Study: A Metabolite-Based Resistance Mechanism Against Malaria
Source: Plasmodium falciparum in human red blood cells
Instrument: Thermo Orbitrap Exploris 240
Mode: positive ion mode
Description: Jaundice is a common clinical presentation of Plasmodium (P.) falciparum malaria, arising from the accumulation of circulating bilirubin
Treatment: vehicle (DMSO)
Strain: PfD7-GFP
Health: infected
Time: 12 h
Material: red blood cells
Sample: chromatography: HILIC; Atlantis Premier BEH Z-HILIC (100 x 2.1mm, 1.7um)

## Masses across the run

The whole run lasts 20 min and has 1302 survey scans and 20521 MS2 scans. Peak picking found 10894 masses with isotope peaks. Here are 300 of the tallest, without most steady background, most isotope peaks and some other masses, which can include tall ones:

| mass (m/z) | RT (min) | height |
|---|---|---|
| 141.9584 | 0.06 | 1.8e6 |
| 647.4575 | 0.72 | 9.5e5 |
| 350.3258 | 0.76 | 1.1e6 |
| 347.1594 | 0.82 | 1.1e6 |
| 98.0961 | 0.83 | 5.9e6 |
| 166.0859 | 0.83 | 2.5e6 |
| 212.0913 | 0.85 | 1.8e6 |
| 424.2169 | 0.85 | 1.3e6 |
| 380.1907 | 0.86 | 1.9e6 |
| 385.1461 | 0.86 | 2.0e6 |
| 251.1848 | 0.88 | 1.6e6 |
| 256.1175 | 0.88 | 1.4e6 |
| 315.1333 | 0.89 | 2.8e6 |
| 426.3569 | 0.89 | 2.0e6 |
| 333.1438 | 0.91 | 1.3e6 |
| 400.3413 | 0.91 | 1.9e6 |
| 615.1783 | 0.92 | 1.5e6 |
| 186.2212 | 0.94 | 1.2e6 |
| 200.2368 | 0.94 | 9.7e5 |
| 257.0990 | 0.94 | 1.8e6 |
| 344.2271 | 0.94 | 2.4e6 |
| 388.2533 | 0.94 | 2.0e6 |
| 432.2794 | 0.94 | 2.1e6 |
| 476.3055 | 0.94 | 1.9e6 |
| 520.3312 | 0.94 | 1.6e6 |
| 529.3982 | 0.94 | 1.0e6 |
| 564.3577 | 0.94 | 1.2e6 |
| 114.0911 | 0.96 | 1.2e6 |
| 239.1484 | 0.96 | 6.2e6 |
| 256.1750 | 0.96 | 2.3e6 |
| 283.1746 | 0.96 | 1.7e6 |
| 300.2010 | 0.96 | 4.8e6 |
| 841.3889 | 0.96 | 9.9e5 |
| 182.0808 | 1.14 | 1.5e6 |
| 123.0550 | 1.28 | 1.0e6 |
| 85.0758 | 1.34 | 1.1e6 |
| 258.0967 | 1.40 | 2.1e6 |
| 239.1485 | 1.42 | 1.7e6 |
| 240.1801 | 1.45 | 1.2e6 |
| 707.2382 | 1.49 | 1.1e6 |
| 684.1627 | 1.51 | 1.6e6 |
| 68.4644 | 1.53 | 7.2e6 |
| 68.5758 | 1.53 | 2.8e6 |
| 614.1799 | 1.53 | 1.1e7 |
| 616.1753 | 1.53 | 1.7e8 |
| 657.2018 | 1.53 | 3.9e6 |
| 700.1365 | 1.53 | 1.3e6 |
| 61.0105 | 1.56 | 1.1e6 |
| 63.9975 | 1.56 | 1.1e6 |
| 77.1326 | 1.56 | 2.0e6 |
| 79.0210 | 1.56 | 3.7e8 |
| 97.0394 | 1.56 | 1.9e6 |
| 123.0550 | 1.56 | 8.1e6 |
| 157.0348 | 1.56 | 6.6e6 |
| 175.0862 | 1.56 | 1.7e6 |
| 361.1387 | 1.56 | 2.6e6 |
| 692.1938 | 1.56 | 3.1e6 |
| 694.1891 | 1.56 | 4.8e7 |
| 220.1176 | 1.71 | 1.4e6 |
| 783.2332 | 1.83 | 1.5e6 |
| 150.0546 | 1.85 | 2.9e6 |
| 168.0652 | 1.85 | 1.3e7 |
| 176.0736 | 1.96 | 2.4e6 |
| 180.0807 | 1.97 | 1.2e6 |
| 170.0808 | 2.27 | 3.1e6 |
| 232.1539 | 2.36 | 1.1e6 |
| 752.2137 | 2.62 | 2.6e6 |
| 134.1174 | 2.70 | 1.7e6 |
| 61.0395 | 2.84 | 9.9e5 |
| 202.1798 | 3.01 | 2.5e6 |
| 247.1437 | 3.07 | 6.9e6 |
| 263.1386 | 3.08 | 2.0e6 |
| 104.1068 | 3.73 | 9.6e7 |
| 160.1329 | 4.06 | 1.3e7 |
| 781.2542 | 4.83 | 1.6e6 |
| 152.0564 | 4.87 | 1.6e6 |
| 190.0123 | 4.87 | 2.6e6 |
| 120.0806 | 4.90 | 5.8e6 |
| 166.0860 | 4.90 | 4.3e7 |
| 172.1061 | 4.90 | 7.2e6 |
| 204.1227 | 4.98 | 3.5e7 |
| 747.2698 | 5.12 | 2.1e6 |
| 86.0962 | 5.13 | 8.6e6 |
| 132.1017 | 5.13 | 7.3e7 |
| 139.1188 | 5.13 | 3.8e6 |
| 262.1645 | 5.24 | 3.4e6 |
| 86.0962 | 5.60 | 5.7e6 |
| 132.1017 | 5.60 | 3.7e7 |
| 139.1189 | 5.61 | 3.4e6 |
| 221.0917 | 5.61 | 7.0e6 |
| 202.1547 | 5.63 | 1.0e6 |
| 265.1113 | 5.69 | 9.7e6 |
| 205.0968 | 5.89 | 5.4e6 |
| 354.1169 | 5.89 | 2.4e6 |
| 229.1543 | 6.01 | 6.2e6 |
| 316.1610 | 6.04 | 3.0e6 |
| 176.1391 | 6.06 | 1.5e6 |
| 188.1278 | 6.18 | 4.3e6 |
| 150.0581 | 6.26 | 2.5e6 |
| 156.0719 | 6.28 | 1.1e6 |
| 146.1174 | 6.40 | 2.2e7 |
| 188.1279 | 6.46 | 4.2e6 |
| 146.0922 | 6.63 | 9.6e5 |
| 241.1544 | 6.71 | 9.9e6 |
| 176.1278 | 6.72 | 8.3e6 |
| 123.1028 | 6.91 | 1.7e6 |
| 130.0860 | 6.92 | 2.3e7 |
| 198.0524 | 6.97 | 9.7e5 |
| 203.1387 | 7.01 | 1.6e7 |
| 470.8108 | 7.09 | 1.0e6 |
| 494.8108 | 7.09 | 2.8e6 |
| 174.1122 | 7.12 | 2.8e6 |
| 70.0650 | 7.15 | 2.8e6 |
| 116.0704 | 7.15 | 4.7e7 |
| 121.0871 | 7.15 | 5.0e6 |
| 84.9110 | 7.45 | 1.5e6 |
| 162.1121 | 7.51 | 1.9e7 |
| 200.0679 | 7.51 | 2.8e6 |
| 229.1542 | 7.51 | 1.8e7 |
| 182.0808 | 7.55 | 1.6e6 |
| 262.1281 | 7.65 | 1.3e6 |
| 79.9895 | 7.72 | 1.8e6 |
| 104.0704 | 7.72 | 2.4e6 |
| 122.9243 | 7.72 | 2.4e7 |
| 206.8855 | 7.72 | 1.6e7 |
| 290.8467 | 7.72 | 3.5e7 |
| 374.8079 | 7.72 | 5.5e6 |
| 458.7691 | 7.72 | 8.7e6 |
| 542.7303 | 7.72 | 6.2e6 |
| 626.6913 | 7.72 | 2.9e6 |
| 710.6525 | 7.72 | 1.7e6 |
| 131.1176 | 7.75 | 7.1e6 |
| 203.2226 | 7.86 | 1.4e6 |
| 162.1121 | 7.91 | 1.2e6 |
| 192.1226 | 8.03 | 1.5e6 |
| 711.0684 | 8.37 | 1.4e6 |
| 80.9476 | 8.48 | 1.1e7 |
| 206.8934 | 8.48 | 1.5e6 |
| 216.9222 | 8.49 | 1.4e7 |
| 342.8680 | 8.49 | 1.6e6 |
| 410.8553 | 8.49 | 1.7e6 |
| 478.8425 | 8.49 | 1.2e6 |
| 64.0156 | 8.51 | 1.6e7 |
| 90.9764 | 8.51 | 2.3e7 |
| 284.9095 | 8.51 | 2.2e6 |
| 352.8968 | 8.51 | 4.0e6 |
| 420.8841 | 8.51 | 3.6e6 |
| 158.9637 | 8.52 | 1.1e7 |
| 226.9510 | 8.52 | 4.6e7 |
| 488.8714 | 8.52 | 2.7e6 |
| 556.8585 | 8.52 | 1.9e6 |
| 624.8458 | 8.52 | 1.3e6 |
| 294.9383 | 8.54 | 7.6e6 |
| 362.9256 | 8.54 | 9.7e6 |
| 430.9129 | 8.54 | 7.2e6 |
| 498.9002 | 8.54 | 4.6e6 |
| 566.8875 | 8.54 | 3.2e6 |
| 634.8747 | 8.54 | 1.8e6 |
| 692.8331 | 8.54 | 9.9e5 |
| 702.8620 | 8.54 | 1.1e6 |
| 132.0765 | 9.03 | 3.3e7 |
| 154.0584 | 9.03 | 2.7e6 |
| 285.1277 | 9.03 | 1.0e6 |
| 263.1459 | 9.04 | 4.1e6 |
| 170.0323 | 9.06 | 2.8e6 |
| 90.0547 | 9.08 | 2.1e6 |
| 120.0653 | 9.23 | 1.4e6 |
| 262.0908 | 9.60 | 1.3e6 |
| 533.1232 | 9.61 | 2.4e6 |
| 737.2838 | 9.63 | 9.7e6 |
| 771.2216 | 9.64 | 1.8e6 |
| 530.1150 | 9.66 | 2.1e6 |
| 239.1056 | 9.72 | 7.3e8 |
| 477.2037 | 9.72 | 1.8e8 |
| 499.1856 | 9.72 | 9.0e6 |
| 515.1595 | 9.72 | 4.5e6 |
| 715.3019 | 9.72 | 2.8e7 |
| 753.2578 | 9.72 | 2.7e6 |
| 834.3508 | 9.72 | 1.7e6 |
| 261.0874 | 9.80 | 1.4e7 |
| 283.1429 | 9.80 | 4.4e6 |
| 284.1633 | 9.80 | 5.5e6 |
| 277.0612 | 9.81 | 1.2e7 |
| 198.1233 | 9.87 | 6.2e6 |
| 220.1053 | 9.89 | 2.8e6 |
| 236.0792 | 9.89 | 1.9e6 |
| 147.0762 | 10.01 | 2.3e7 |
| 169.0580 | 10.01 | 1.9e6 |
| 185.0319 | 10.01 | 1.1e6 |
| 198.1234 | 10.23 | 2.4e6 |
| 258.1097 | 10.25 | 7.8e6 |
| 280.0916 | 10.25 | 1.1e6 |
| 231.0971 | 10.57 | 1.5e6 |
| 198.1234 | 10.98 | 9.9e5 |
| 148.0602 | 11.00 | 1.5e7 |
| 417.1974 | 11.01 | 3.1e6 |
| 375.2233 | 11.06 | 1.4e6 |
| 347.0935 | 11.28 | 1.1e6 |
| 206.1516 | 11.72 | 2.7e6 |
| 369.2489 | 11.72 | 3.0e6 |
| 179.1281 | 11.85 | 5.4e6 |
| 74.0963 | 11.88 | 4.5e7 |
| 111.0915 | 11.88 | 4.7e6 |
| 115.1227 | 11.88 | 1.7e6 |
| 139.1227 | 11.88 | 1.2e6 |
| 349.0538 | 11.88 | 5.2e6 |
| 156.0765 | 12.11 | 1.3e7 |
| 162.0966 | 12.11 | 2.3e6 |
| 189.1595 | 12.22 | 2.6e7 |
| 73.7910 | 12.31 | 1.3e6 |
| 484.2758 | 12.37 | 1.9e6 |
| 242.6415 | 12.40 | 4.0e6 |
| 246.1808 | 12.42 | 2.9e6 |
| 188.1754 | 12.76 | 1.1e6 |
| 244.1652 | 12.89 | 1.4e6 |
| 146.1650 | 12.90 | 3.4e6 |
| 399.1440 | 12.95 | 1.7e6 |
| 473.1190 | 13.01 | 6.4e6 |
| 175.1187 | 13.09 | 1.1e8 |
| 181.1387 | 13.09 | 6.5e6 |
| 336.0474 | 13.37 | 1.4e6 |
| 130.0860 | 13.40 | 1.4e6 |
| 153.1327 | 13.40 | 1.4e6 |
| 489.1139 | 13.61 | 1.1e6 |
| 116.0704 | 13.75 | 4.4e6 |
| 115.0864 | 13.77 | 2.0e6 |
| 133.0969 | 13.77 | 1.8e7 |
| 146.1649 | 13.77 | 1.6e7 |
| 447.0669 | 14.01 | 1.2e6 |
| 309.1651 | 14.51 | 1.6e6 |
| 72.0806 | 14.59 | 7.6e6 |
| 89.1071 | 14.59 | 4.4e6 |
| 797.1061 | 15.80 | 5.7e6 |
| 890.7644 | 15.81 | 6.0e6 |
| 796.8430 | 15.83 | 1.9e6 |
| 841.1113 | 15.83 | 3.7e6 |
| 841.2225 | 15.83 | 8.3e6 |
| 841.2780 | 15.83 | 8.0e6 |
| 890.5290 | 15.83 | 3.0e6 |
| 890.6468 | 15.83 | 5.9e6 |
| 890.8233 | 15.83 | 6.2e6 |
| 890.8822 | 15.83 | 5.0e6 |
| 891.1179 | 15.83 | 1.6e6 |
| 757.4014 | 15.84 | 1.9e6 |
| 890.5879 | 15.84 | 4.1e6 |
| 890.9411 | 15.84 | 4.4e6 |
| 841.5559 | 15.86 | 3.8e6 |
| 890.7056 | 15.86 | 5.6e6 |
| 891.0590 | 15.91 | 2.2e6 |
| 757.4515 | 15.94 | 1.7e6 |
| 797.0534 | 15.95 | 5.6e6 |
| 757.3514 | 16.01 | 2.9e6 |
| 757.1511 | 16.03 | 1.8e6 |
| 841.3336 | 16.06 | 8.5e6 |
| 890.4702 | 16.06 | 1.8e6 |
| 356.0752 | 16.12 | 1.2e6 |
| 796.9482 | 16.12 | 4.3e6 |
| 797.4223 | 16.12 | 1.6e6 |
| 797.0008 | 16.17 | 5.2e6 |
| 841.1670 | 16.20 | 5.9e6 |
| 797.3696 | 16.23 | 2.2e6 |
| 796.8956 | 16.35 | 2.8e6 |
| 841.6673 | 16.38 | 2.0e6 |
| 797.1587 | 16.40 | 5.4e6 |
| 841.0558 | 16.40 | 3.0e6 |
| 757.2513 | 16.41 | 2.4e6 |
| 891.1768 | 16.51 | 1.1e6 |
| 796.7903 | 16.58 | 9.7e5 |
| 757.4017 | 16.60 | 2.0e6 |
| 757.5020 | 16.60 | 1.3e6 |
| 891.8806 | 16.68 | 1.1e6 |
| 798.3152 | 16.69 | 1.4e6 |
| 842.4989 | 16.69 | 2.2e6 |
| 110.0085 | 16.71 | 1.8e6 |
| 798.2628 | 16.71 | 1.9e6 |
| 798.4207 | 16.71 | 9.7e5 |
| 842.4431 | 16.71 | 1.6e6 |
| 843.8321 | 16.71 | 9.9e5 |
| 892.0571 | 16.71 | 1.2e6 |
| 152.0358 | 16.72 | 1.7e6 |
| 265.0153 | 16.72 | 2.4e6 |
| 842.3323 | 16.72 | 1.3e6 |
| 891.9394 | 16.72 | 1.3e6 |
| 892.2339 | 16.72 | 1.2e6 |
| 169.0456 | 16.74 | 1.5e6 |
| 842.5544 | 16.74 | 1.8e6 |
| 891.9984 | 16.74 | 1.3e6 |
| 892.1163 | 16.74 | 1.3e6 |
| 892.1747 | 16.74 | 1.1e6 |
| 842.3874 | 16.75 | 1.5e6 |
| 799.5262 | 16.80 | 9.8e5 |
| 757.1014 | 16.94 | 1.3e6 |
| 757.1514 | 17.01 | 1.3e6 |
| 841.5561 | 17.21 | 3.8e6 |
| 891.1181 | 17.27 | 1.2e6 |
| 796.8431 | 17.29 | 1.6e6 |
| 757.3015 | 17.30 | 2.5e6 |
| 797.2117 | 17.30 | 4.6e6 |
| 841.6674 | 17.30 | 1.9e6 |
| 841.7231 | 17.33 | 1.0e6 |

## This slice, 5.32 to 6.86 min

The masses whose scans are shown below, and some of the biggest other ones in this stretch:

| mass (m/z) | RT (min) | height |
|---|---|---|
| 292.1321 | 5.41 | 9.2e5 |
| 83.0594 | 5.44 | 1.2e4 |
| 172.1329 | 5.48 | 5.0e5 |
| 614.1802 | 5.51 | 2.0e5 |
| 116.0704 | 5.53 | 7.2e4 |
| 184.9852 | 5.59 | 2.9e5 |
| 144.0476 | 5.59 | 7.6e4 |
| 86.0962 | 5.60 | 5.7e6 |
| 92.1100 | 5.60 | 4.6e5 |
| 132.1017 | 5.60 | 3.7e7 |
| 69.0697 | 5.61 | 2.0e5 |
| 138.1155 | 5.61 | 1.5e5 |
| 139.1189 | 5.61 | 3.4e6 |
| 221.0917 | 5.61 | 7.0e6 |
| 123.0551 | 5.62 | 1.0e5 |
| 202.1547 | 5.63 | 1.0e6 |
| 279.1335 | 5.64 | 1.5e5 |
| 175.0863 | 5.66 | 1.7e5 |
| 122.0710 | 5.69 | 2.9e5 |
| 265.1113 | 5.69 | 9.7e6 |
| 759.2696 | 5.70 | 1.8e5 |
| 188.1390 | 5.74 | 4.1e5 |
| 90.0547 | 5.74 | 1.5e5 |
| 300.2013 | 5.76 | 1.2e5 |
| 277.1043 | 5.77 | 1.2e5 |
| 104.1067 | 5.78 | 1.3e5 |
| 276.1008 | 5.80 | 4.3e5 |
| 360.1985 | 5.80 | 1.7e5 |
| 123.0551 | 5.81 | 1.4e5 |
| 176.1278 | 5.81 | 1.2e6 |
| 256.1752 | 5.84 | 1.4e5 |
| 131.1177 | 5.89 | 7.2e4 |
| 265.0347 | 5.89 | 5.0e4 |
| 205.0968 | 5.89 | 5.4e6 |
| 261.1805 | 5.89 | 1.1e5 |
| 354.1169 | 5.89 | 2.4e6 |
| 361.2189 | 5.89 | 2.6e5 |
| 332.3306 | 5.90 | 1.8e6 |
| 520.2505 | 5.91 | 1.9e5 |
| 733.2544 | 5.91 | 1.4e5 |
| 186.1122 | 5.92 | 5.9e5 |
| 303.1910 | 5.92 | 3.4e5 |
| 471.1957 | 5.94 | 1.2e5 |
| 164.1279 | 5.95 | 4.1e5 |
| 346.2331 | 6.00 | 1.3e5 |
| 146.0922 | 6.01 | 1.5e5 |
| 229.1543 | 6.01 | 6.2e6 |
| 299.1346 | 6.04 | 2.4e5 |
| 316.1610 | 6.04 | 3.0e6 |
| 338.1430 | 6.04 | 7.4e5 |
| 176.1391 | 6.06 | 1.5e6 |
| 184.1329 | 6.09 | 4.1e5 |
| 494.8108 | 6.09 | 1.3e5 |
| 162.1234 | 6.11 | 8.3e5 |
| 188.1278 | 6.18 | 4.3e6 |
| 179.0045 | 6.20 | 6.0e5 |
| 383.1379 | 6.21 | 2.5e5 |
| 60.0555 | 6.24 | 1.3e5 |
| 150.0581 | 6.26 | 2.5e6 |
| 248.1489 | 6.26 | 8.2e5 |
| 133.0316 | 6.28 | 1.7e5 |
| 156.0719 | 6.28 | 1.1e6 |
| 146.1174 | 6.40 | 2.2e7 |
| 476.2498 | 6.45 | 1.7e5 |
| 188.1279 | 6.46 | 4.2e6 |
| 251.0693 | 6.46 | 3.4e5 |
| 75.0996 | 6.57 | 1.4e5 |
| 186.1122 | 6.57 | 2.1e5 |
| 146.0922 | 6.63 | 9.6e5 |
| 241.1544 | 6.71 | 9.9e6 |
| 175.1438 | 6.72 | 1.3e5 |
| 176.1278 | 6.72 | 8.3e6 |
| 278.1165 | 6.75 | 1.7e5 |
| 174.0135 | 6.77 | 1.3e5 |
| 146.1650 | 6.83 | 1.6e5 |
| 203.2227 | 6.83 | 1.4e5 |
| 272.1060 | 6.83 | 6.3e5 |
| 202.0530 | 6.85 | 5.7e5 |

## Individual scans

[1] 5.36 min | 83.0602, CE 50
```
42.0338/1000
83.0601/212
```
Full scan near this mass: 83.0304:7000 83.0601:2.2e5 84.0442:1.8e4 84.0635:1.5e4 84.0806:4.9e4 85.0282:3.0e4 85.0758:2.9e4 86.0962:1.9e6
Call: Ion formula C4H7N2+; adduct and structure open. A better scan would help confirm this. (p = 0.98).
Annotated peaks:
  42.0338 = C2H4N+ (loss of C2H3N)
  83.0601 = C4H7N2+ (precursor)

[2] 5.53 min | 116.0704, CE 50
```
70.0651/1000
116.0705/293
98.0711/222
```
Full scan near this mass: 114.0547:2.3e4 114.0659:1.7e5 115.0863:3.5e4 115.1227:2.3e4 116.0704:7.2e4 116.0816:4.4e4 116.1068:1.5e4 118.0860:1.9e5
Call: Proline, O=C(O)C1CCCN1; C5H9NO2, [M+H]+. No standard was run. (p = 0.96). Likely class: Carboxylic acids and derivatives.
Annotated peaks:
  70.0651 = C4H8N+ pyrrolinium (proline/pyrrolidine immonium)
  116.0705 = C5H10NO2+ (precursor)
Chance of each structure for C5H9NO2 [M+H]+:
  Proline, O=C(O)C1CCCN1: 0.96
  not listed: 0.04

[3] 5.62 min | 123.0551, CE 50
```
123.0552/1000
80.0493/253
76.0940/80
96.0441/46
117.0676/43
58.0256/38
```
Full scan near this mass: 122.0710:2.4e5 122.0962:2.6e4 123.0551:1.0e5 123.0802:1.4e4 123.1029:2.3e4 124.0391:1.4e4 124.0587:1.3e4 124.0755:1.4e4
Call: [M+H]+ of C6H6N2O; a weak lead is Isonicotinamide, NC(=O)c1ccncc1 or something close to it. (p = 0.53).
Annotated peaks:
  80.0493 = C5H6N+ (loss of HNCO)
  96.0441 = C5H6NO+ (loss of HCN)
  123.0552 = C6H7N2O+ (precursor)

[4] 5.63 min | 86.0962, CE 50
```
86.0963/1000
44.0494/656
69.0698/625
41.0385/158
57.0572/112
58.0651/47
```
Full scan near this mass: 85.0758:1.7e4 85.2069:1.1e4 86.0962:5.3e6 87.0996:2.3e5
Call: Ion formula C5H12N+; adduct and structure open. Possibly formed in the source. (p = 1.00).
Annotated peaks:
  41.0385 = C3H5+ (loss of C2H7N)
  44.0494 = C2H6N+ (loss of C3H6)
  58.0651 = C3H8N+ (loss of C2H4)
  69.0698 = C5H9+ (loss of NH3)
  86.0963 = C5H12N+ (precursor)

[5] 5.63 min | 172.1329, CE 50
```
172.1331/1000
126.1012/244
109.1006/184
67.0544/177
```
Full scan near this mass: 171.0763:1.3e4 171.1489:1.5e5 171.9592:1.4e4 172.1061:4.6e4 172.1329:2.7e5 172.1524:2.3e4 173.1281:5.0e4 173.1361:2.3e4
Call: Ion formula C9H18NO2+; adduct and structure open. (p = 1.00). Likely class: Carboxylic acids and derivatives.
Annotated peaks:
  67.0544 = C5H7+
  109.1006 = C8H13+ (loss of CH5NO2)
  172.1331 = C9H18NO2+ (precursor)

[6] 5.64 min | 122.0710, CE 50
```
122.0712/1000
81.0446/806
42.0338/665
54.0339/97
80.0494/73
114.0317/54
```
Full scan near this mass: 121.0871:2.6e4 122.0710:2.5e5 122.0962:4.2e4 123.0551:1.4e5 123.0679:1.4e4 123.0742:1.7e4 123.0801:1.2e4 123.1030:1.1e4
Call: Ion formula C6H8N3+; adduct and structure open. (p = 1.00).
Annotated peaks:
  42.0338 = C2H4N+ (loss of C4H4N2)
  54.0339 = C3H4N+ (loss of C3H4N2)
  80.0494 = C5H6N+ (loss of CH2N2)
  81.0446 = C4H5N2+ (loss of C2H3N)
  122.0712 = C6H8N3+ (precursor)

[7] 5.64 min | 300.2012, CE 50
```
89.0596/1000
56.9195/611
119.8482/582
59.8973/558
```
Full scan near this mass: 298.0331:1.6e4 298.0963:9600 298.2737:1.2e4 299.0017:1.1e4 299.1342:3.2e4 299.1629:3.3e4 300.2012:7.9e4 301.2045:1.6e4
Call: Best ion formula, uncertain: C12H30NO7+. Another ion of the same compound would help confirm this. Much of the strong signal is not assigned to this ion.

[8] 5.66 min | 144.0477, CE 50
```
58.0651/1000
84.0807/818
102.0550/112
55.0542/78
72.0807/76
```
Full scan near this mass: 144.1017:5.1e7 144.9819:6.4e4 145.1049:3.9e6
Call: Small ions: 84.0807 C5H10N+, 72.0807 C4H10N+, 58.0651 C3H8N+, 55.0542 C4H7+. Commonly read as 84.0807 (lysine or pipecolate immonium), though other structures fit. No formula scored well. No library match. The spectrum may be mixed.

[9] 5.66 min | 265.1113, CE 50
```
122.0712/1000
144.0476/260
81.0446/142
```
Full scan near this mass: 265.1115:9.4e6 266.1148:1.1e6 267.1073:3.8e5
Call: Putatively Thiamine (C12H17N4OS, [M]+): Cc1ncc(C[n+]2csc(CCO)c2C)c(=N)[nH]1 Stereochemistry is not determined.
Annotated peaks:
  81.0446 = C4H5N2+
  122.0712 = C6H8N3+ (piece *Cc1cnc(C)[nH]c1=N)
  144.0476 = C6H10NOS+

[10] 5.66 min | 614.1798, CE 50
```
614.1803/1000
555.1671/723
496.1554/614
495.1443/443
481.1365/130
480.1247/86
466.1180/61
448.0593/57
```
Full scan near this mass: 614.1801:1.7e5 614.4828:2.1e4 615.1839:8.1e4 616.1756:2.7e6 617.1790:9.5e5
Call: No formula scored well. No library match.

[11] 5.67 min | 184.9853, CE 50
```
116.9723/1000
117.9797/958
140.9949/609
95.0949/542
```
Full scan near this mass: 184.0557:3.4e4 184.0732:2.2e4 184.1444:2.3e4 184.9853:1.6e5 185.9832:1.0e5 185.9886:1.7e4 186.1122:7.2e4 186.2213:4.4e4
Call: Reads as inorganic or metal-containing ion. A better scan would help confirm this. (p = 0.78)

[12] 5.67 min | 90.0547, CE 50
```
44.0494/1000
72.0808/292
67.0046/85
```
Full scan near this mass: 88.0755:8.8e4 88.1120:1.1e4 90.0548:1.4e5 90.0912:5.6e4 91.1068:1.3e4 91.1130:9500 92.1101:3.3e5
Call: Ion C3H8NO2+, likely [M+H]+ of C3H7NO2; structure open. (p = 0.83).
Annotated peaks:
  44.0494 = C2H6N+ (loss of CH2O2)

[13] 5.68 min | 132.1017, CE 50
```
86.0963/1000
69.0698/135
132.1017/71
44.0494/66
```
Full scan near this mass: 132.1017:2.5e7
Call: [M+H]+ of C6H13NO2; probably Leucine, CC(C)CC(N)C(=O)O or a near isomer. (p = 0.82). Likely class: Carboxylic acids and derivatives.
Annotated peaks:
  44.0494 = C2H6N+ (loss of C4H8O2)
  69.0698 = C5H9+ (loss of CH5NO2)
  86.0963 = C5H12N+ (loss of CH2O2)
  132.1017 = C6H14NO2+ (precursor)

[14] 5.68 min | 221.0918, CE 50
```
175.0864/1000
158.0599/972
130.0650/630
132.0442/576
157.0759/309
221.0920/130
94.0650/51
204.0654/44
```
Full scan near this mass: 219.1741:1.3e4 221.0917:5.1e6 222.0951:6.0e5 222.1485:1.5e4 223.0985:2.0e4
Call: [M+H]+ of C11H12N2O3; best candidate, uncertain: Oxindolylalanine, NC(CC1C(=O)Nc2ccccc21)C(=O)O. (p = 0.64). Likely class: Indoles and derivatives.
Annotated peaks:
  94.0650 = C6H8N+
  130.0650 = C9H8N+ (loss of C2H5NO3)
  132.0442 = C8H6NO+ (loss of C3H7NO2)
  157.0759 = C10H9N2+ (loss of CH2O2 + H2O)
  158.0599 = C10H8NO+ (loss of CH5NO2)
  175.0864 = C10H11N2O+ (loss of CH2O2)
  204.0654 = C11H10NO3+ (loss of NH3)
  221.0920 = C11H13N2O3+ (precursor)
Chance of each structure for C11H12N2O3 [M+H]+:
  Oxindolylalanine, NC(CC1C(=O)Nc2ccccc21)C(=O)O: 0.64
  O=C(O)C1CC2c3ccccc3NOC2N1: 0.04
  2-(3-amino-2-oxo-3,4-dihydro-1H-quinolin-4-yl)acetic acid, NC1C(=O)Nc2ccccc2C1CC(=O)O: 0.04
  O=C(O)C1CC2(O)c3ccccc3NC2N1: 0.03
  not listed: 0.25

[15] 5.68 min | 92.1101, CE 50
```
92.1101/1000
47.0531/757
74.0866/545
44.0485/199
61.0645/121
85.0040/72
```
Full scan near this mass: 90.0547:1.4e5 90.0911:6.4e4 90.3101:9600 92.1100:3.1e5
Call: Mass differences fit C2H7N to 47.0531. No formula scored well. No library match.

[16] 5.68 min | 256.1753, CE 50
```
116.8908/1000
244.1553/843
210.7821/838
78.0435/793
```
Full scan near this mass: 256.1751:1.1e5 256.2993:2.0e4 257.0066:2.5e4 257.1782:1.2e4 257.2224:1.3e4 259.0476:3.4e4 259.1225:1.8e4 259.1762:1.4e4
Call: Ion formula C10H26NO6+; adduct and structure open. Another ion of the same compound would help confirm this. Much of the strong signal is not assigned to this ion.

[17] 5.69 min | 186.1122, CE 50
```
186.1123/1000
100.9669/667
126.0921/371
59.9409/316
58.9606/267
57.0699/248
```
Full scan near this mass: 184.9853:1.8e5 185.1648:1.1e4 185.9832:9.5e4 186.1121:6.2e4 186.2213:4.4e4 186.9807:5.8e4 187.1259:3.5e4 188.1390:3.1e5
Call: Best ion formula, uncertain: C9H16NO3+. The spectrum may be mixed.

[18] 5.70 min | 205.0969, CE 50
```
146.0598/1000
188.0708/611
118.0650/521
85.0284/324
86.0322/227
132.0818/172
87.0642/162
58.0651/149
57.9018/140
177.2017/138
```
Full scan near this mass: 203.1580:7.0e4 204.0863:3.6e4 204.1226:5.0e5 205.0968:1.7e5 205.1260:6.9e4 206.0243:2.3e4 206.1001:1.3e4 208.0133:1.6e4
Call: [M+H]+ of C11H12N2O2; a weak lead is Tryptophan, NC(Cc1c[nH]c2ccccc12)C(=O)O or something close to it. (p = 0.55).
Annotated peaks:
  58.0651 = C3H8N+
  85.0284 = C4H5O2+
  118.0650 = C8H8N+ (loss of C3H5NO2)
  146.0598 = C9H8NO+ (loss of C2H5NO)
  188.0708 = C11H10NO2+ (loss of NH3)
Chance of each structure for C11H12N2O2 [M+H]+:
  Tryptophan, NC(Cc1c[nH]c2ccccc12)C(=O)O: 0.32
  2-(1H-indol-3-ylmethylamino)acetic acid, O=C(O)CNCc1c[nH]c2ccccc12: 0.03
  not listed: 0.65

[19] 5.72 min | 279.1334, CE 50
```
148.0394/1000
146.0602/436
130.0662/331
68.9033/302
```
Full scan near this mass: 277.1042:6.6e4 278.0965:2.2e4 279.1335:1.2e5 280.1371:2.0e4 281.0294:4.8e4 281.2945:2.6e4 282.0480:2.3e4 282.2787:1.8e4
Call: Best ion formula, uncertain: C14H19N2O4+. A better scan would help confirm this. (p = 0.81).
Annotated peaks:
  146.0602 = C9H8NO+
  148.0394 = C8H6NO2+

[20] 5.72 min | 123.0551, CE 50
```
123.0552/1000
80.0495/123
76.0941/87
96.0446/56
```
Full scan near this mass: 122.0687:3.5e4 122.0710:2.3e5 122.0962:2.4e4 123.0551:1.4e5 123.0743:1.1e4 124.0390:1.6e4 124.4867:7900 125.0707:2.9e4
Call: Ion C6H7N2O+, likely [M+H]+ of C6H6N2O; structure open. (p = 0.89).
Annotated peaks:
  80.0495 = C5H6N+ (loss of HNCO)
  96.0446 = C5H6NO+ (loss of HCN)
  123.0552 = C6H7N2O+ (precursor)
Chance of each structure for C6H6N2O [M+H]+:
  Nicotinamide, NC(=O)c1cccnc1: 0.49
  Isonicotinamide, NC(=O)c1ccncc1: 0.19
  not listed: 0.32

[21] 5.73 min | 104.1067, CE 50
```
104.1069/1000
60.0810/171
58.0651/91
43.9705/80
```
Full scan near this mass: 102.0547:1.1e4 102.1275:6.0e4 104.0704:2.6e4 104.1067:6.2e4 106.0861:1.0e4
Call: Ion formula C5H14NO+; adduct and structure open. (p = 1.00).
Annotated peaks:
  58.0651 = C3H8N+ (loss of C2H6O)
  60.0810 = C3H10N+ (loss of C2H4O)
  104.1069 = C5H14NO+ (precursor)

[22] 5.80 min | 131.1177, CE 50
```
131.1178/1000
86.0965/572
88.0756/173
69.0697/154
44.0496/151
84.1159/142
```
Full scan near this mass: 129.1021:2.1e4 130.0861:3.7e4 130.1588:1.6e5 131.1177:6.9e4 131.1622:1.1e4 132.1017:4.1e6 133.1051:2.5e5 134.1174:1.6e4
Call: Ion C6H15N2O+, likely [M+H]+ of C6H14N2O; structure open. (p = 0.92).
Annotated peaks:
  44.0496 = C2H6N+ (loss of C4H9NO)
  69.0697 = C5H9+ (loss of CH6N2O)
  86.0965 = C5H12N+ (loss of CH3NO)
  88.0756 = C4H10NO+ (loss of C2H5N)
  131.1178 = C6H15N2O+ (precursor)
Chance of each structure for C6H14N2O [M+H]+:
  isoleucinamide, CCC(C)C(N)C(N)=O: 0.47
  CC(C)CC(N)C(N)=O: 0.05
  not listed: 0.48

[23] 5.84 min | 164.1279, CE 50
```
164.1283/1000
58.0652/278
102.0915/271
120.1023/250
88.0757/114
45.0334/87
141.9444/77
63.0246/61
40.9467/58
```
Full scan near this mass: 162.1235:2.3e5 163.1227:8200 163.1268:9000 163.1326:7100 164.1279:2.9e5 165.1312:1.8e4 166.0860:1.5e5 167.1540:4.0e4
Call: Ion formula C7H18NO3+; adduct and structure open. (p = 1.00). Likely class: Organonitrogen compounds.
Annotated peaks:
  45.0334 = C2H5O+
  58.0652 = C3H8N+
  88.0757 = C4H10NO+ (loss of C3H8O2)
  102.0915 = C5H12NO+ (loss of C2H6O2)
  120.1023 = C5H14NO2+ (loss of C2H4O)
  164.1283 = C7H18NO3+ (precursor)

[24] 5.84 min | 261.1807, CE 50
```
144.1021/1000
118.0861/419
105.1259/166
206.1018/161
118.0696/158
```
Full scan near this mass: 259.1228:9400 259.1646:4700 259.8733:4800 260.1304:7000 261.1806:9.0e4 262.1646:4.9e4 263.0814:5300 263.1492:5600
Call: Ion formula C12H25N2O4+; adduct and structure open. (p = 0.92). Likely class: Carboxylic acids and derivatives.
Annotated peaks:
  118.0861 = C5H12NO2+
  144.1021 = C7H14NO2+

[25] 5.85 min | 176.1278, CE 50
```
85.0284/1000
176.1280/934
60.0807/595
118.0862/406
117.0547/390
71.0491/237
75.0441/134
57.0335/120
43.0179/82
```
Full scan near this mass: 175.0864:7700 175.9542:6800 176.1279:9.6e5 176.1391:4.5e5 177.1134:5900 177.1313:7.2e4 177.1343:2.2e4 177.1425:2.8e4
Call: Ion formula C8H18NO3+; adduct and structure open. (p = 1.00).
Annotated peaks:
  43.0179 = C2H3O+
  57.0335 = C3H5O+
  60.0807 = C3H10N+
  71.0491 = C4H7O+
  75.0441 = C3H7O2+
  85.0284 = C4H5O2+
  117.0547 = C5H9O3+ (loss of C3H9N)
  118.0862 = C5H12NO2+ (loss of C3H6O)
  176.1280 = C8H18NO3+ (precursor)

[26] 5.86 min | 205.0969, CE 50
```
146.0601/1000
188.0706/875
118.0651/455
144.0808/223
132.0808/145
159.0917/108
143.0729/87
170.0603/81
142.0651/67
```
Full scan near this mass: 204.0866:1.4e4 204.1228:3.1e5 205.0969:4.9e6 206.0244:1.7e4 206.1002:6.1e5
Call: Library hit: Tryptophan; C11H12N2O2; [M+H]+; NC(Cc1c[nH]c2ccccc12)C(=O)O. Isomers are not excluded.
Annotated peaks:
  118.0651 = C8H8N+ (piece *c1c[nH]c2ccccc12)
  132.0808 = C9H10N+ (piece *Cc1c[nH]c2ccccc12)
  142.0651 = C10H8N+ (loss of CH5NO2)
  144.0808 = C10H10N+ (loss of CH3NO2)
  146.0601 = C9H8NO+ (loss of C2H5NO)
  159.0917 = C10H11N2+ tryptophan immonium
  170.0603 = C11H8NO+ (loss of H2O + NH3)
  188.0706 = C11H10NO2+ (loss of NH3)

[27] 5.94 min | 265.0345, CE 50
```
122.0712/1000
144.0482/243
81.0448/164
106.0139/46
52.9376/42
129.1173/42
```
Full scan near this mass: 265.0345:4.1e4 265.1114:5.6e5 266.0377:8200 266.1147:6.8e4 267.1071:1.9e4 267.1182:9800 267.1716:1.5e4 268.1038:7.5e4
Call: Small ions: 81.0448 C4H5N2+. No formula scored well. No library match. The spectrum may be mixed.

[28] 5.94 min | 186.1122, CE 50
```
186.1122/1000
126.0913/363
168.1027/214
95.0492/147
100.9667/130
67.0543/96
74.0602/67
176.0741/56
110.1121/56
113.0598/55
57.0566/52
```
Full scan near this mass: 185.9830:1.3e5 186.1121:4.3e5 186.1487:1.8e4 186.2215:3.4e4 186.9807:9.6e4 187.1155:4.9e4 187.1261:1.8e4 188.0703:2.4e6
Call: Ion C9H16NO3+, likely [M+H]+ of C9H15NO3; structure open. (p = 0.96).
Annotated peaks:
  67.0543 = C5H7+
  74.0602 = C3H8NO+
  95.0492 = C6H7O+ (loss of C3H9NO2)
  113.0598 = C6H9O2+ (loss of C3H7NO)
  126.0913 = C7H12NO+ (loss of C2H4O2)
  168.1027 = C9H14NO2+ (loss of H2O)
  186.1122 = C9H16NO3+ (precursor)
Chance of each structure for C9H15NO3 [M+H]+:
  Ecgonine, CN1C2CCC1C(C(=O)O)C(O)C2: 0.31
  not listed: 0.69

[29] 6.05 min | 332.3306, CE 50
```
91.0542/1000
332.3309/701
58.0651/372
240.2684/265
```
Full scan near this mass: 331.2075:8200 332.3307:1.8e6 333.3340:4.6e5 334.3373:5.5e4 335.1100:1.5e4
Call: Ion formula C23H42N+; adduct and structure open. (p = 1.00). Likely class: Benzene and substituted derivatives.
Annotated peaks:
  58.0651 = C3H8N+
  91.0542 = C7H7+
  240.2684 = C16H34N+ (loss of C7H8)
  332.3309 = C23H42N+ (precursor)

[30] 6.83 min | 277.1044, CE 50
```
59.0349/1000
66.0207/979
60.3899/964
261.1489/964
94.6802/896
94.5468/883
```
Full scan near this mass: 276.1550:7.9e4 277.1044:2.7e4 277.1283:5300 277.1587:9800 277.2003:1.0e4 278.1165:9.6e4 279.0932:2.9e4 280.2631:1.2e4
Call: Ion formula C10H22KO6+; adduct and structure open. Another ion of the same compound would help confirm this. Much of the strong signal is not assigned to this ion.

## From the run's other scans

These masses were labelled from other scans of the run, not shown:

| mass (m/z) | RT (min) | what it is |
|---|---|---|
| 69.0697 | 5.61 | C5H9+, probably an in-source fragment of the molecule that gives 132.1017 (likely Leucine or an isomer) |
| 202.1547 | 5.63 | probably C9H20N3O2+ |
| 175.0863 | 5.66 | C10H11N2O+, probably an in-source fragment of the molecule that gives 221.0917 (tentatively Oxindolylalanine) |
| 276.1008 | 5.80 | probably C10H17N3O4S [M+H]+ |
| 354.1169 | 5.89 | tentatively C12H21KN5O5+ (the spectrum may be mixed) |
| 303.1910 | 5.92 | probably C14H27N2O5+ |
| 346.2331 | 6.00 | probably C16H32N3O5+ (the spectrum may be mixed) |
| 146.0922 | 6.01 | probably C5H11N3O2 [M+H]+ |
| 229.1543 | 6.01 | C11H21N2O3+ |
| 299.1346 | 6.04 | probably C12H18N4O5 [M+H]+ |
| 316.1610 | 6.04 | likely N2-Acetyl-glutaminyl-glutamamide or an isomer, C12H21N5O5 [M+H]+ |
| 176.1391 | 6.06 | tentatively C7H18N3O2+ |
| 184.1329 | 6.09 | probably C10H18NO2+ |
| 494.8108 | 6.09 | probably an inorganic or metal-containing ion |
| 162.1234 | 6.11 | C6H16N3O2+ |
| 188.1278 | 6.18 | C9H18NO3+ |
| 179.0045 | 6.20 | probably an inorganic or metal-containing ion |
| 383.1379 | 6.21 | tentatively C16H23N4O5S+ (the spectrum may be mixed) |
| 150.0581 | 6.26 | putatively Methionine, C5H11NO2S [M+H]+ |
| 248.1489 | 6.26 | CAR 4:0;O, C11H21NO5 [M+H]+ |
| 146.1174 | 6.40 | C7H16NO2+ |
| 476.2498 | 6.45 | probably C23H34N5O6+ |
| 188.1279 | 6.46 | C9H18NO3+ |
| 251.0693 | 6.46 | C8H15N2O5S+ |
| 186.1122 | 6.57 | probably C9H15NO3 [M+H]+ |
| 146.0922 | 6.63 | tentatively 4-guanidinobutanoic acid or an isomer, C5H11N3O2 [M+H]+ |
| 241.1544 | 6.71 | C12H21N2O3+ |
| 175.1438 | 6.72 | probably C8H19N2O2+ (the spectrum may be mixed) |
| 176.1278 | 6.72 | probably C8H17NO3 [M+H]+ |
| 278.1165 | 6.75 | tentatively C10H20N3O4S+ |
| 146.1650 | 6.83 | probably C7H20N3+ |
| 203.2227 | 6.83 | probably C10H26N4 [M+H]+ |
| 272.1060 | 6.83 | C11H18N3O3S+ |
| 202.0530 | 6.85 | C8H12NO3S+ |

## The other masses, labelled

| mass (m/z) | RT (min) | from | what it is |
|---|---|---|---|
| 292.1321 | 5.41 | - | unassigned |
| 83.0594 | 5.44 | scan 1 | probably C4H7N2+ |
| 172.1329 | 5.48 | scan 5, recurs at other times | C9H18NO2+ (perhaps background, or a peak's tail) |
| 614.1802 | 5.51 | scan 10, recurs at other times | unassigned (perhaps background, or a peak's tail) |
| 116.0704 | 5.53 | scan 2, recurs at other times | Proline, C5H9NO2 [M+H]+ (perhaps background, or a peak's tail) |
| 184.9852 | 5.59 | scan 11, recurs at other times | probably an inorganic or metal-containing ion (perhaps background, or a peak's tail) |
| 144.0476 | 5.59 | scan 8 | unassigned |
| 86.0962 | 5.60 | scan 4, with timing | C5H12N+, probably an in-source fragment of the molecule that gives 132.1017 (likely Leucine or an isomer) |
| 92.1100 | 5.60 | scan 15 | unassigned |
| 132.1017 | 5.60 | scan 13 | likely Leucine or an isomer, C6H13NO2 [M+H]+ |
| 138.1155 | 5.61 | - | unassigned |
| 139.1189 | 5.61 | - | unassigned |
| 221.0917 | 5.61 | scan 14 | tentatively Oxindolylalanine, C11H12N2O3 [M+H]+ |
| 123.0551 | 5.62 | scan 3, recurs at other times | tentatively Isonicotinamide or an isomer, C6H6N2O [M+H]+ (perhaps background, or a peak's tail) |
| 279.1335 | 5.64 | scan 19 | tentatively C14H19N2O4+ |
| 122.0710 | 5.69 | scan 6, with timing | C6H8N3+, probably an in-source fragment of the molecule that gives 265.1113 (putatively Thiamine) |
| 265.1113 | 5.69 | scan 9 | putatively Thiamine, C12H17N4OS [M]+ |
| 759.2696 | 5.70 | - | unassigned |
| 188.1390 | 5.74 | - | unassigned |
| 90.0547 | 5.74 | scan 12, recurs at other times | probably C3H7NO2 [M+H]+ (perhaps background, or a peak's tail) |
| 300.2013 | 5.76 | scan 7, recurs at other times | tentatively C12H30NO7+ (the spectrum may be mixed) (perhaps background, or a peak's tail) |
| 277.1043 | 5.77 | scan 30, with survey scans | probably an isotope peak of 276.1008, and not the ion that its scan alone suggests |
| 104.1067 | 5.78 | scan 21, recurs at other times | C5H14NO+ (perhaps background, or a peak's tail) |
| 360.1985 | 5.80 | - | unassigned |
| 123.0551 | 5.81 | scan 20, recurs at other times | probably C6H6N2O [M+H]+ (perhaps background, or a peak's tail) |
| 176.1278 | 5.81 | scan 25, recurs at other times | C8H18NO3+ (perhaps background, or a peak's tail) |
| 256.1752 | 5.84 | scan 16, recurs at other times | probably C10H26NO6+ (the spectrum may be mixed) (perhaps background, or a peak's tail) |
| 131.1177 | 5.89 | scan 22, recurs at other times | probably C6H14N2O [M+H]+ (perhaps background, or a peak's tail) |
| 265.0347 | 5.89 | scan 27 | unassigned |
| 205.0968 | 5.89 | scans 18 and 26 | putatively Tryptophan, C11H12N2O2 [M+H]+ |
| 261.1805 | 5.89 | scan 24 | C12H25N2O4+ |
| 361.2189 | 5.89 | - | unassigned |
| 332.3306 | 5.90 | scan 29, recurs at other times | C23H42N+ (perhaps background, or a peak's tail) |
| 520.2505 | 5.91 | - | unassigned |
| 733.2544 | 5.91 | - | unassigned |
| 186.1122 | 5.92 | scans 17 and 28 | probably C9H15NO3 [M+H]+ |
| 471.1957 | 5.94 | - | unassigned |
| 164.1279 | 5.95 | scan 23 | C7H18NO3+ |
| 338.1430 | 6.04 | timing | probably [M+Na]+ of the molecule that gives 316.1610 (likely N2-Acetyl-glutaminyl-glutamamide or an isomer) |
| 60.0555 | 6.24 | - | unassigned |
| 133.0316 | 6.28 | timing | probably [M+H-NH3]+ of the molecule that gives 150.0581 (putatively Methionine) |
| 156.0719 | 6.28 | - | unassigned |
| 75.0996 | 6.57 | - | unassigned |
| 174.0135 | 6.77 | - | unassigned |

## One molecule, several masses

- At 5.60 min, 3 masses probably come from one molecule, likely Leucine or an isomer (C6H13NO2): 132.1017 [M+H]+, 69.0697 fragment and 86.0962 fragment.
- At 5.61 min, 2 masses probably come from one molecule, tentatively Oxindolylalanine (C11H12N2O3): 221.0917 [M+H]+ and 175.0863 fragment.
- At 5.69 min, 2 masses probably come from one molecule, putatively Thiamine (C12H17N4OS): 265.1113 [M]+ and 122.0710 fragment.
- At 6.04 min, 2 masses probably come from one molecule, likely N2-Acetyl-glutaminyl-glutamamide or an isomer (C12H21N5O5): 316.1610 [M+H]+ and 338.1430 [M+Na]+.
- At 6.26 min, 2 masses probably come from one molecule, putatively Methionine (C5H11NO2S): 150.0581 [M+H]+ and 133.0316 [M+H-NH3]+.